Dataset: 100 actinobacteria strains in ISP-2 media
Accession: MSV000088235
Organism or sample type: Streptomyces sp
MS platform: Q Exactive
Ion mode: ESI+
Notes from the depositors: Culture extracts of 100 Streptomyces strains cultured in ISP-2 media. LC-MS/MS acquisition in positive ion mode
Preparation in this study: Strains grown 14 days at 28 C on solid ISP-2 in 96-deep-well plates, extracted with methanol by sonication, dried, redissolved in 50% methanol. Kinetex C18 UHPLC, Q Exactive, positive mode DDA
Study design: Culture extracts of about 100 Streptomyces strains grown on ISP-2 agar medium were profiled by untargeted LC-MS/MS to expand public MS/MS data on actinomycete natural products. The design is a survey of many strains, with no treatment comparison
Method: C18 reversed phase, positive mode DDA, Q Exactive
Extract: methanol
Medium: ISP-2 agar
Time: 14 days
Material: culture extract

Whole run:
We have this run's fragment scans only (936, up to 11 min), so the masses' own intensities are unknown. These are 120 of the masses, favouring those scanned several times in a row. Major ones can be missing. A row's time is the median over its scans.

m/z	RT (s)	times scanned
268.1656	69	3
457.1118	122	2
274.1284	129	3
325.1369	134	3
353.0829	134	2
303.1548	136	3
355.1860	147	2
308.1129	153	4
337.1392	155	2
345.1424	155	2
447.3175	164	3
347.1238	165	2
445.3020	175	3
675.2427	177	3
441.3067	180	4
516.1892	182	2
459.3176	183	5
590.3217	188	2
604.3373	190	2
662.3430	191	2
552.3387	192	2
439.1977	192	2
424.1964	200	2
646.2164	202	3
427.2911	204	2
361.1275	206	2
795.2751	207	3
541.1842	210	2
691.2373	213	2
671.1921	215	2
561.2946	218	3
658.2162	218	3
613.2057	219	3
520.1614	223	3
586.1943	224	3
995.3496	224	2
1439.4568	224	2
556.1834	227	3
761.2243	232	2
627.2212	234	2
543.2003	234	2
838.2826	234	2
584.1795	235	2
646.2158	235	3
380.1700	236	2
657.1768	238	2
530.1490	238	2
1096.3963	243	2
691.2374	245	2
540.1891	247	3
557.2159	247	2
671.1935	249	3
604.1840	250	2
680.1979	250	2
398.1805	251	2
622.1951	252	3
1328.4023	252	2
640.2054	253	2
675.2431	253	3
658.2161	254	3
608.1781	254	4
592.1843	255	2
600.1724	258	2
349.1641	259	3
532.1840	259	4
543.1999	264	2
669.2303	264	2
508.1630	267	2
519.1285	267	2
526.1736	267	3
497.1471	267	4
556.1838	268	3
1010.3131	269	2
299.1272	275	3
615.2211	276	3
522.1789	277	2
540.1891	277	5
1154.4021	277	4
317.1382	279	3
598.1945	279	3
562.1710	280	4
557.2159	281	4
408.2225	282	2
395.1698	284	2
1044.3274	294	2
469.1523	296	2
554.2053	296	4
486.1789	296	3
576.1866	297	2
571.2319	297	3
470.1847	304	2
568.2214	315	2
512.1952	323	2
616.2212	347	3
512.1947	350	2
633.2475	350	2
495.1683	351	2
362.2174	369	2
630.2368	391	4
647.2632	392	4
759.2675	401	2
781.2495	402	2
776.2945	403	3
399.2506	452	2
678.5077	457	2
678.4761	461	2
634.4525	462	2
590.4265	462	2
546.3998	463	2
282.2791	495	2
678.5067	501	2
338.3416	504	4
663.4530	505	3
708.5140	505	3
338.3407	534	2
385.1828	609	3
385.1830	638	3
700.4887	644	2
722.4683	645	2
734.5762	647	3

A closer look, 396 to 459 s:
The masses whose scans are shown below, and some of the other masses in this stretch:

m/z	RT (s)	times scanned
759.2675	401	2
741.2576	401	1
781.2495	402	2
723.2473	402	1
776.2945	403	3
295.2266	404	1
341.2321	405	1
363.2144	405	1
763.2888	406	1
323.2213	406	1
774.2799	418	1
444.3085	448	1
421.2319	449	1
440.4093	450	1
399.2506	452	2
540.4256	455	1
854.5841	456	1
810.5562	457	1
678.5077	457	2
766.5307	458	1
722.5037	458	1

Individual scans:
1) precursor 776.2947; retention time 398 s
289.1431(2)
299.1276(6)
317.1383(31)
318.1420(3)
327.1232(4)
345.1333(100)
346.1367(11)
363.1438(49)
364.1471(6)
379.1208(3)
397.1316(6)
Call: Ion C38H50NO14S+, likely [M+NH4]+ of C38H46O14S; structure open. Confidence 0.81.
Assigned peaks:
  299.1276 C18H19O4+
  397.1316 C19H25O7S+

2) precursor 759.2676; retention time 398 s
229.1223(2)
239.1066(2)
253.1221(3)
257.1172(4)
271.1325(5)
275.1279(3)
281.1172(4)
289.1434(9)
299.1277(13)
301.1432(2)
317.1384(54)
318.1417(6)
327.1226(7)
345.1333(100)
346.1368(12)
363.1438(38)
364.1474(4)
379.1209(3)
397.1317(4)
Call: Appears at about the same time as scan 1, and the two masses fit one molecule, C38H46O14S, as [M+NH4]+ there and [M+H]+ here. That would make the ion C38H47O14S+.
Assigned peaks:
  257.1172 C16H17O3+
  271.1325 C17H19O3+
  289.1434 C17H21O4+
  299.1277 C18H19O4+
  327.1226 C19H19O5+

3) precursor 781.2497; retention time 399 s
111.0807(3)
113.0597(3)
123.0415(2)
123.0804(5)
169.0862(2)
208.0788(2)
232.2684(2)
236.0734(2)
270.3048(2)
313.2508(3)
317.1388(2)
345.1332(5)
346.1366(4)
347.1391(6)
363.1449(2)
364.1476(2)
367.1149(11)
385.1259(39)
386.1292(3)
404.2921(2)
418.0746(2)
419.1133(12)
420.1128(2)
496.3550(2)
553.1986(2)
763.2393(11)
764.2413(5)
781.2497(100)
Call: Elutes with scan 1, and together they fit one molecule, C38H46O14S, as [M+NH4]+ there and [M+Na]+ here. The ion is then C38H46NaO14S+.
Assigned peaks:
  111.0807 C7H11O+
  113.0597 C6H9O2+
  123.0415 C5H8NaO2+
  123.0804 C8H11O+
  169.0862 C9H13O3+
  313.2508 C20H34NaO+
  347.1391 C24H20NaO+
  763.2393 C38H44NaO13S+ loss of H2O
  781.2497 C38H46NaO14S+ precursor

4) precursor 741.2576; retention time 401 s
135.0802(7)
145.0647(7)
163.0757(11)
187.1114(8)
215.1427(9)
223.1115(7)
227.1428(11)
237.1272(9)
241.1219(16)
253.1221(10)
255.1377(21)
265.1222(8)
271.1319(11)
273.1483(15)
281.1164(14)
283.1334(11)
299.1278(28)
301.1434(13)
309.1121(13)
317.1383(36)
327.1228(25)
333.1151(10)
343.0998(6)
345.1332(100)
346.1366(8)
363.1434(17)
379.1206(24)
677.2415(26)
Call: Tentative composition C34H45O18+. Confidence 0.60.
Assigned peaks:
  135.0802 C9H11O+
  145.0647 C10H9O+
  163.0757 C10H11O2+
  187.1114 C13H15O+
  215.1427 C15H19O+
  223.1115 C16H15O+
  227.1428 C16H19O+
  237.1272 C17H17O+
  241.1219 C16H17O2+
  253.1221 C17H17O2+
  255.1377 C17H19O2+
  265.1222 C18H17O2+
  271.1319 C17H19O3+
  273.1483 C17H21O3+
  281.1164 C18H17O3+
  283.1334 C18H19O3+
  299.1278 C18H19O4+
  301.1434 C18H21O4+
  309.1121 C19H17O4+
  327.1228 C19H19O5+
  677.2415 C33H41O15+ loss of CH2O2 + H2O

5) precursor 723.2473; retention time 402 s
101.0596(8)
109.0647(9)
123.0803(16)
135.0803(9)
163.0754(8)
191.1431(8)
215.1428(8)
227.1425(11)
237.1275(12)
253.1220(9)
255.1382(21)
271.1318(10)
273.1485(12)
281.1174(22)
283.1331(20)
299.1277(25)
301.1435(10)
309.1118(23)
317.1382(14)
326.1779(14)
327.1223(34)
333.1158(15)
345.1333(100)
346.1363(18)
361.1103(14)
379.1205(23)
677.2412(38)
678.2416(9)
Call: Neutral losses: CH2O2 to 677.2412. Tentative formulas, best first: C29H43N2O19+ 0.54; C32H44NaO17+ 0.23. Under C29H43N2O19+: assigned product ions: 677.2412 C28H41N2O17+, 379.1205 C10H23N2O13+, 361.1103 C10H21N2O12+, 333.1158 C9H21N2O11+, 327.1223 C19H19O5+, 309.1118 C19H17O4+, 301.1435 C18H21O4+, 299.1277 C18H19O4+, 283.1331 C18H19O3+, 281.1174 C18H17O3+, 273.1485 C17H21O3+, 271.1318 C17H19O3+, 255.1382 C17H19O2+, 253.1220 C17H17O2+, 237.1275 C17H17O+, 227.1425 C16H19O+, 215.1428 C15H19O+, 191.1431 C13H19O+, 163.0754 C10H11O2+, 135.0803 C9H11O+, 123.0803 C8H11O+, 109.0647 C7H9O+, 101.0596 C5H9O2+.

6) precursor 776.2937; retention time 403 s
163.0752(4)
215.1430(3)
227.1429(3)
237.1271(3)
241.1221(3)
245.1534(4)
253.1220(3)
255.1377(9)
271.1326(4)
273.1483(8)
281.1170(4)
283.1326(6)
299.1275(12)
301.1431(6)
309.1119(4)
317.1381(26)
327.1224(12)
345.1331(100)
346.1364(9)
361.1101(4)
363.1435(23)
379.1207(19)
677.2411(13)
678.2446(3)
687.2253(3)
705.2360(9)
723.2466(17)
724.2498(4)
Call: Ion C38H50NO14S+, likely [M+NH4]+ of C38H46O14S; structure open. Confidence 0.81.
Assigned peaks:
  255.1377 C17H19O2+
  273.1483 C17H21O3+
  281.1170 C18H17O3+
  283.1326 C18H19O3+
  299.1275 C18H19O4+
  301.1431 C18H21O4+
  327.1224 C19H19O5+
  361.1101 C19H21O5S+
  379.1207 C19H23O6S+
  677.2411 C37H41O10S+
  705.2360 C38H41O11S+
  723.2466 C38H43O12S+ loss of 2 H2O + NH3

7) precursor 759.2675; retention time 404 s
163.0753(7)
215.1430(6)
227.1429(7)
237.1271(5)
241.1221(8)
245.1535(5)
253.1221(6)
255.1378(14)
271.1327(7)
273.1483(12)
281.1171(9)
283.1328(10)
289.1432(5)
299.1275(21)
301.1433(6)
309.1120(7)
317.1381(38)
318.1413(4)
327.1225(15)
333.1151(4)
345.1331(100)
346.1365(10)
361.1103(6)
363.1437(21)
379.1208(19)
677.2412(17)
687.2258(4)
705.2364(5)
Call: Comes out with scan 1, and together they fit one molecule, C38H46O14S, as [M+NH4]+ there and [M+H]+ here. That would make the ion C38H47O14S+.
Assigned peaks:
  163.0753 C10H11O2+
  215.1430 C15H19O+
  227.1429 C16H19O+
  237.1271 C17H17O+
  241.1221 C16H17O2+
  245.1535 C16H21O2+
  253.1221 C17H17O2+
  255.1378 C17H19O2+
  271.1327 C17H19O3+
  273.1483 C17H21O3+
  281.1171 C18H17O3+
  283.1328 C18H19O3+
  289.1432 C17H21O4+
  299.1275 C18H19O4+
  301.1433 C18H21O4+
  309.1120 C19H17O4+
  327.1225 C19H19O5+
  333.1151 C18H21O4S+
  361.1103 C19H21O5S+
  379.1208 C19H23O6S+
  677.2412 C37H41O10S+
  687.2258 C38H39O10S+
  705.2364 C38H41O11S+ loss of 3 H2O

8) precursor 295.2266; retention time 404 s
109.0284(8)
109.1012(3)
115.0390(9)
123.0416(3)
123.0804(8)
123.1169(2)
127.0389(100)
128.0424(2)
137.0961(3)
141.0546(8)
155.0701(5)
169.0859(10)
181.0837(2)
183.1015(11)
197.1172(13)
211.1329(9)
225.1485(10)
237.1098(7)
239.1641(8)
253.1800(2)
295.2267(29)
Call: Ion formula C18H31O3+; adduct and structure open. Confidence 1.00.
Assigned peaks:
  109.0284 C6H5O2+ loss of C12H26O
  115.0390 C5H7O3+ loss of C13H24
  123.0804 C8H11O+ loss of C10H20O2
  127.0389 C6H7O3+ loss of C12H24
  141.0546 C7H9O3+ loss of C11H22
  155.0701 C8H11O3+ loss of C10H20
  169.0859 C9H13O3+ loss of C9H18
  183.1015 C10H15O3+ loss of C8H16
  197.1172 C11H17O3+ loss of C7H14
  211.1329 C12H19O3+ loss of C6H12
  225.1485 C13H21O3+ loss of C5H10
  239.1641 C14H23O3+ loss of C4H8
  295.2267 C18H31O3+ precursor

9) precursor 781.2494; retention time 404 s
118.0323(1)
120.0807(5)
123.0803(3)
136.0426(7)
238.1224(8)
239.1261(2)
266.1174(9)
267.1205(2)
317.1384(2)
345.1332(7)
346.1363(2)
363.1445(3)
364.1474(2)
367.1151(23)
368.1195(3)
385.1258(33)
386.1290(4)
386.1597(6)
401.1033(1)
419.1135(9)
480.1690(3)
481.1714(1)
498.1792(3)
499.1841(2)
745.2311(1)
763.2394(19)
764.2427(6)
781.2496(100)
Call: Comes out with scan 1, and together they fit one molecule, C38H46O14S, as [M+NH4]+ there and [M+Na]+ here. From this scan alone: Neutral losses: H2O to 763.2394. Fragments with one fitting formula: 120.0807 C8H10N+.

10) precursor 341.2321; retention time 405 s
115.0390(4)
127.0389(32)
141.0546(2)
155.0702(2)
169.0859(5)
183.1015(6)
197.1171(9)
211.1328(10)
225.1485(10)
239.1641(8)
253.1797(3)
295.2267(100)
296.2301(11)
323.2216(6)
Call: Ion C19H33O5+, likely [M+H]+ of C19H32O5; structure open. Confidence 0.95.
Assigned peaks:
  127.0389 C6H7O3+
  169.0859 C9H13O3+ loss of C10H20O2
  183.1015 C10H15O3+ loss of C9H18O2
  197.1171 C11H17O3+ loss of C8H16O2
  211.1328 C12H19O3+ loss of C7H14O2
  225.1485 C13H21O3+ loss of C6H12O2
  239.1641 C14H23O3+ loss of C5H10O2
  295.2267 C18H31O3+ loss of CH2O2
  323.2216 C19H31O4+ loss of H2O

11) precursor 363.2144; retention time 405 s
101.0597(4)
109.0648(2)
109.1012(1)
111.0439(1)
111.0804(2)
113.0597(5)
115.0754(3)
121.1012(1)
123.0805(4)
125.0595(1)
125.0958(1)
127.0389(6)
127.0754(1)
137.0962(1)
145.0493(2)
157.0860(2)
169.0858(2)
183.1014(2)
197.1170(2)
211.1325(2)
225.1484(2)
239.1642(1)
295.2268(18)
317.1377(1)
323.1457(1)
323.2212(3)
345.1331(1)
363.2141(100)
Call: Appears at about the same time as scan 10, and the two masses fit one molecule, C19H32O5, as [M+H]+ there and [M+Na]+ here. The ion is then C19H32NaO5+.
Assigned peaks:
  101.0597 C5H9O2+
  109.0648 C7H9O+
  109.1012 C8H13+
  111.0439 C6H7O2+
  111.0804 C7H11O+
  113.0597 C6H9O2+
  115.0754 C6H11O2+
  121.1012 C9H13+
  123.0805 C8H11O+
  125.0595 C7H9O2+
  125.0958 C8H13O+
  127.0389 C6H7O3+
  127.0754 C7H11O2+
  137.0962 C9H13O+
  145.0493 C6H9O4+
  157.0860 C8H13O3+
  169.0858 C9H13O3+ loss of C10H19NaO2
  183.1014 C10H15O3+ loss of C9H17NaO2
  197.1170 C11H17O3+ loss of C8H15NaO2
  211.1325 C12H19O3+ loss of C7H13NaO2
  225.1484 C13H21O3+ loss of C6H11NaO2
  239.1642 C14H23O3+ loss of C5H9NaO2
  295.2268 C18H31O3+ loss of CHNaO2
  323.2212 C19H31O4+ loss of HNaO
  363.2141 C19H32NaO5+ precursor

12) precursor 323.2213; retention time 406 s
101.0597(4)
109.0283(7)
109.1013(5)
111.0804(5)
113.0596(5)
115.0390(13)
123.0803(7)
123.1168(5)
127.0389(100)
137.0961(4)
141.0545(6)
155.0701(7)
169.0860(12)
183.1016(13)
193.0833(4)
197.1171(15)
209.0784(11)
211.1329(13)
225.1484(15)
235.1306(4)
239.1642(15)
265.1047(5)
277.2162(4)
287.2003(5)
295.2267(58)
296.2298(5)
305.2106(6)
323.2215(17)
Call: Elutes with scan 10, and together they fit one molecule, C19H32O5, as [M+H]+ there and [M+H-H2O]+ here. The ion is then C19H31O4+.
Assigned peaks:
  101.0597 C5H9O2+
  109.0283 C6H5O2+
  109.1013 C8H13+
  111.0804 C7H11O+
  113.0596 C6H9O2+
  115.0390 C5H7O3+
  123.0803 C8H11O+
  123.1168 C9H15+
  127.0389 C6H7O3+ loss of C13H24O
  137.0961 C9H13O+ loss of C10H18O3
  141.0545 C7H9O3+ loss of C12H22O
  155.0701 C8H11O3+ loss of C11H20O
  169.0860 C9H13O3+ loss of C10H18O
  183.1016 C10H15O3+ loss of C9H16O
  197.1171 C11H17O3+ loss of C8H14O
  211.1329 C12H19O3+ loss of C7H12O
  225.1484 C13H21O3+ loss of C6H10O
  239.1642 C14H23O3+ loss of C5H8O
  287.2003 C19H27O2+ loss of 2 H2O
  295.2267 C18H31O3+ loss of CO
  305.2106 C19H29O3+ loss of H2O
  323.2215 C19H31O4+ precursor

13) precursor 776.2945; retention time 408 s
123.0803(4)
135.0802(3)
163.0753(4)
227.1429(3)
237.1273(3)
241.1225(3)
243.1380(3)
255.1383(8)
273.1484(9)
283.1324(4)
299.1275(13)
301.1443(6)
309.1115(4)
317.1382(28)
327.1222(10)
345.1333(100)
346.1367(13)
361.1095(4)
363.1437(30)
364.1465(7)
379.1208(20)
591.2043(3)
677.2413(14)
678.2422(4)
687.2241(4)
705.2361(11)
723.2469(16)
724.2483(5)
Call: Ion C38H50NO14S+, likely [M+NH4]+ of C38H46O14S; structure open. Confidence 0.81.
Assigned peaks:
  123.0803 C8H11O+
  163.0753 C10H11O2+
  255.1383 C17H19O2+
  273.1484 C17H21O3+
  299.1275 C18H19O4+
  301.1443 C18H21O4+
  309.1115 C19H17O4+
  327.1222 C19H19O5+
  361.1095 C19H21O5S+
  379.1208 C19H23O6S+
  677.2413 C37H41O10S+
  705.2361 C38H41O11S+
  723.2469 C38H43O12S+ loss of 2 H2O + NH3

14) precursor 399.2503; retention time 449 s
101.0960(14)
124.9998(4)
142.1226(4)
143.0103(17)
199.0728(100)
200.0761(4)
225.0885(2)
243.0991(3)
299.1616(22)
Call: Level 2: Tri(butoxyethyl)phosphate | C18H39O7P | [M+H]+ | CCCCOCCOP(=O)(OCCOCCCC)OCCOCCCC. (Organic acids and derivatives > Organic phosphoric acids and derivatives).
Assigned peaks:
  124.9998 C2H6O4P+
  143.0103 C2H8O5P+
  199.0728 C6H16O5P+
  225.0885 C8H18O5P+ loss of C10H22O2
  243.0991 C8H20O6P+ loss of C10H20O
  299.1616 C12H28O6P+ loss of C6H12O

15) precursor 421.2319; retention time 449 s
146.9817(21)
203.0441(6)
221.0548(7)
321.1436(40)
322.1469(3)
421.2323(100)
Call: Appears at about the same time as scan 14, and together they fit one molecule, C18H39O7P, as [M+H]+ there and [M+Na]+ here. The ion is then C18H39NaO7P+.
Ranked candidates for C18H39O7P [M+Na]+:
  Tri(butoxyethyl)phosphate, CCCCOCCOP(=O)(OCCOCCCC)OCCOCCCC (17%)
  something else (83%)
Assigned peaks:
  146.9817 C2H5NaO4P+
  203.0441 C6H13NaO4P+
  221.0548 C6H15NaO5P+
  321.1436 C12H27NaO6P+ loss of C6H12O
  421.2323 C18H39NaO7P+ precursor

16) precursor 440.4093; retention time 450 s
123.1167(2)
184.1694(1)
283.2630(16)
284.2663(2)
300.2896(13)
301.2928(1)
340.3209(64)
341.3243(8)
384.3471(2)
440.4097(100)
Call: Ion C27H54NO3+, likely [M+H]+ of C27H53NO3; structure open. Confidence 0.93.
Ranked candidates for C27H53NO3 [M+H]+:
  CCCCCCCCCCCCCCCC(=O)OCCN1C(C)(C)CC(O)CC1(C)C (in silico) (20%)
  something else (80%)
Assigned peaks:
  283.2630 C18H35O2+ loss of C9H19NO
  300.2896 C18H38NO2+ loss of C9H16O
  340.3209 C21H42NO2+ loss of C6H12O
  440.4097 C27H54NO3+ precursor

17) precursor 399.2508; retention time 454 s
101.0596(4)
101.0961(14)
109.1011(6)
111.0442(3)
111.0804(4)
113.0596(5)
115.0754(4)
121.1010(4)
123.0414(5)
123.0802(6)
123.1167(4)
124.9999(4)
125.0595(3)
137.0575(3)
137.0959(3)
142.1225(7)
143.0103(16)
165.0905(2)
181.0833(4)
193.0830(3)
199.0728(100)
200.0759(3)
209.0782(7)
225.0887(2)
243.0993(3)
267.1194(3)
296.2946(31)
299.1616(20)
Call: [M+H]+ of C18H39O7P, probably Tri(butoxyethyl)phosphate, CCCCOCCOP(=O)(OCCOCCCC)OCCOCCCC. Confidence 0.89.
Ranked candidates for C18H39O7P [M+H]+:
  Tri(butoxyethyl)phosphate, CCCCOCCOP(=O)(OCCOCCCC)OCCOCCCC (89%)
  something else (11%)
Assigned peaks:
  101.0961 C6H13O+
  109.1011 C8H13+
  111.0804 C7H11O+
  113.0596 C6H9O2+
  123.0802 C8H11O+
  123.1167 C9H15+
  143.0103 C2H8O5P+
  199.0728 C6H16O5P+
  299.1616 C12H28O6P+ loss of C6H12O

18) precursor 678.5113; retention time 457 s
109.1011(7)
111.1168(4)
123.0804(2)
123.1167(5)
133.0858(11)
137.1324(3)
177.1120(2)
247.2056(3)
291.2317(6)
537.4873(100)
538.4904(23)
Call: Ion formula C36H73NO8P+; adduct and structure open. Confidence 1.00.
Assigned peaks:
  109.1011 C8H13+
  123.1167 C9H15+
  291.2317 C19H31O2+
  537.4873 C34H65O4+ loss of C2H8NO4P

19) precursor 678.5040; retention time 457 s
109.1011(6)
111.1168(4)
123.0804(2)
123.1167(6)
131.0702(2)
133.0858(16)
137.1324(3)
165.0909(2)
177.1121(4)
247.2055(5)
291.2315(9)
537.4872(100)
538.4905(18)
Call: [M+H]+ of PE 31:0, C36H72NO8P (rule-based lipid annotation).
Assigned peaks:
  109.1011 C8H13+
  123.1167 C9H15+
  247.2055 C17H27O+
  291.2315 C19H31O2+
  537.4872 C34H65O4+ loss of C2H8NO4P

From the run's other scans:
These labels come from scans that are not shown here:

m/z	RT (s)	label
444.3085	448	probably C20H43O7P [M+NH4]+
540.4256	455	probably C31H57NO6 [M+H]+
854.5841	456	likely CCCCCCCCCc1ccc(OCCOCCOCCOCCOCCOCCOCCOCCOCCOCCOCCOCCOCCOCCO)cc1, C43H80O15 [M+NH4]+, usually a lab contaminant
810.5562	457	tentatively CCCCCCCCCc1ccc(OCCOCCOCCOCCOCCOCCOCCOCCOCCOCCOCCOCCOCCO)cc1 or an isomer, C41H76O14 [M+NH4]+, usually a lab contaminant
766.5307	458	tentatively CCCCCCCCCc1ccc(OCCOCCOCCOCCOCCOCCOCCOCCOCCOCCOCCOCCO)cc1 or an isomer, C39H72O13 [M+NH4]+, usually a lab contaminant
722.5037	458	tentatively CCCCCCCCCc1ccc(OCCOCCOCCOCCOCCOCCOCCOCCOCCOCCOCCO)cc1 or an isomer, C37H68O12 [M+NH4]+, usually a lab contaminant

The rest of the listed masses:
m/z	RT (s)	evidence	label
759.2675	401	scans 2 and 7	probably C38H46O14S [M+H]+
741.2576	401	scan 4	tentatively C34H45O18+
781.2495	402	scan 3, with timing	probably [M+Na]+ of the molecule that gives 759.2675 (C38H46O14S)
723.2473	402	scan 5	unknown
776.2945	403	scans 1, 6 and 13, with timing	probably [M+NH4]+ of the molecule that gives 759.2675 (C38H46O14S)
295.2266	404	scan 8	C18H31O3+
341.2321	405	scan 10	probably C19H32O5 [M+H]+
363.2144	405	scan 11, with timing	probably [M+Na]+ of the molecule that gives 341.2321 (C19H32O5)
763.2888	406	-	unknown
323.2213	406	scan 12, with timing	probably [M+H-H2O]+ of the molecule that gives 341.2321 (C19H32O5)
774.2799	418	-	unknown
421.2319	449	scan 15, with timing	probably [M+Na]+ of the molecule that gives 399.2506 (putatively Tri(butoxyethyl)phosphate), usually a lab contaminant
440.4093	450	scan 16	probably C27H53NO3 [M+H]+
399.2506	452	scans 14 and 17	putatively Tri(butoxyethyl)phosphate, C18H39O7P [M+H]+, usually a lab contaminant
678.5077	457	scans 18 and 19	PE 31:0, C36H72NO8P [M+H]+

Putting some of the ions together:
- At 401 s, 3 masses probably come from one molecule, C38H46O14S: 759.2675 [M+H]+, 781.2495 [M+Na]+ and 776.2945 [M+NH4]+.
- At 405 s, 3 masses probably come from one molecule, C19H32O5: 341.2321 [M+H]+, 363.2144 [M+Na]+ and 323.2213 [M+H-H2O]+.
- At 452 s, 2 masses probably come from one molecule, putatively Tri(butoxyethyl)phosphate (C18H39O7P), usually a lab contaminant: 399.2506 [M+H]+ and 421.2319 [M+Na]+.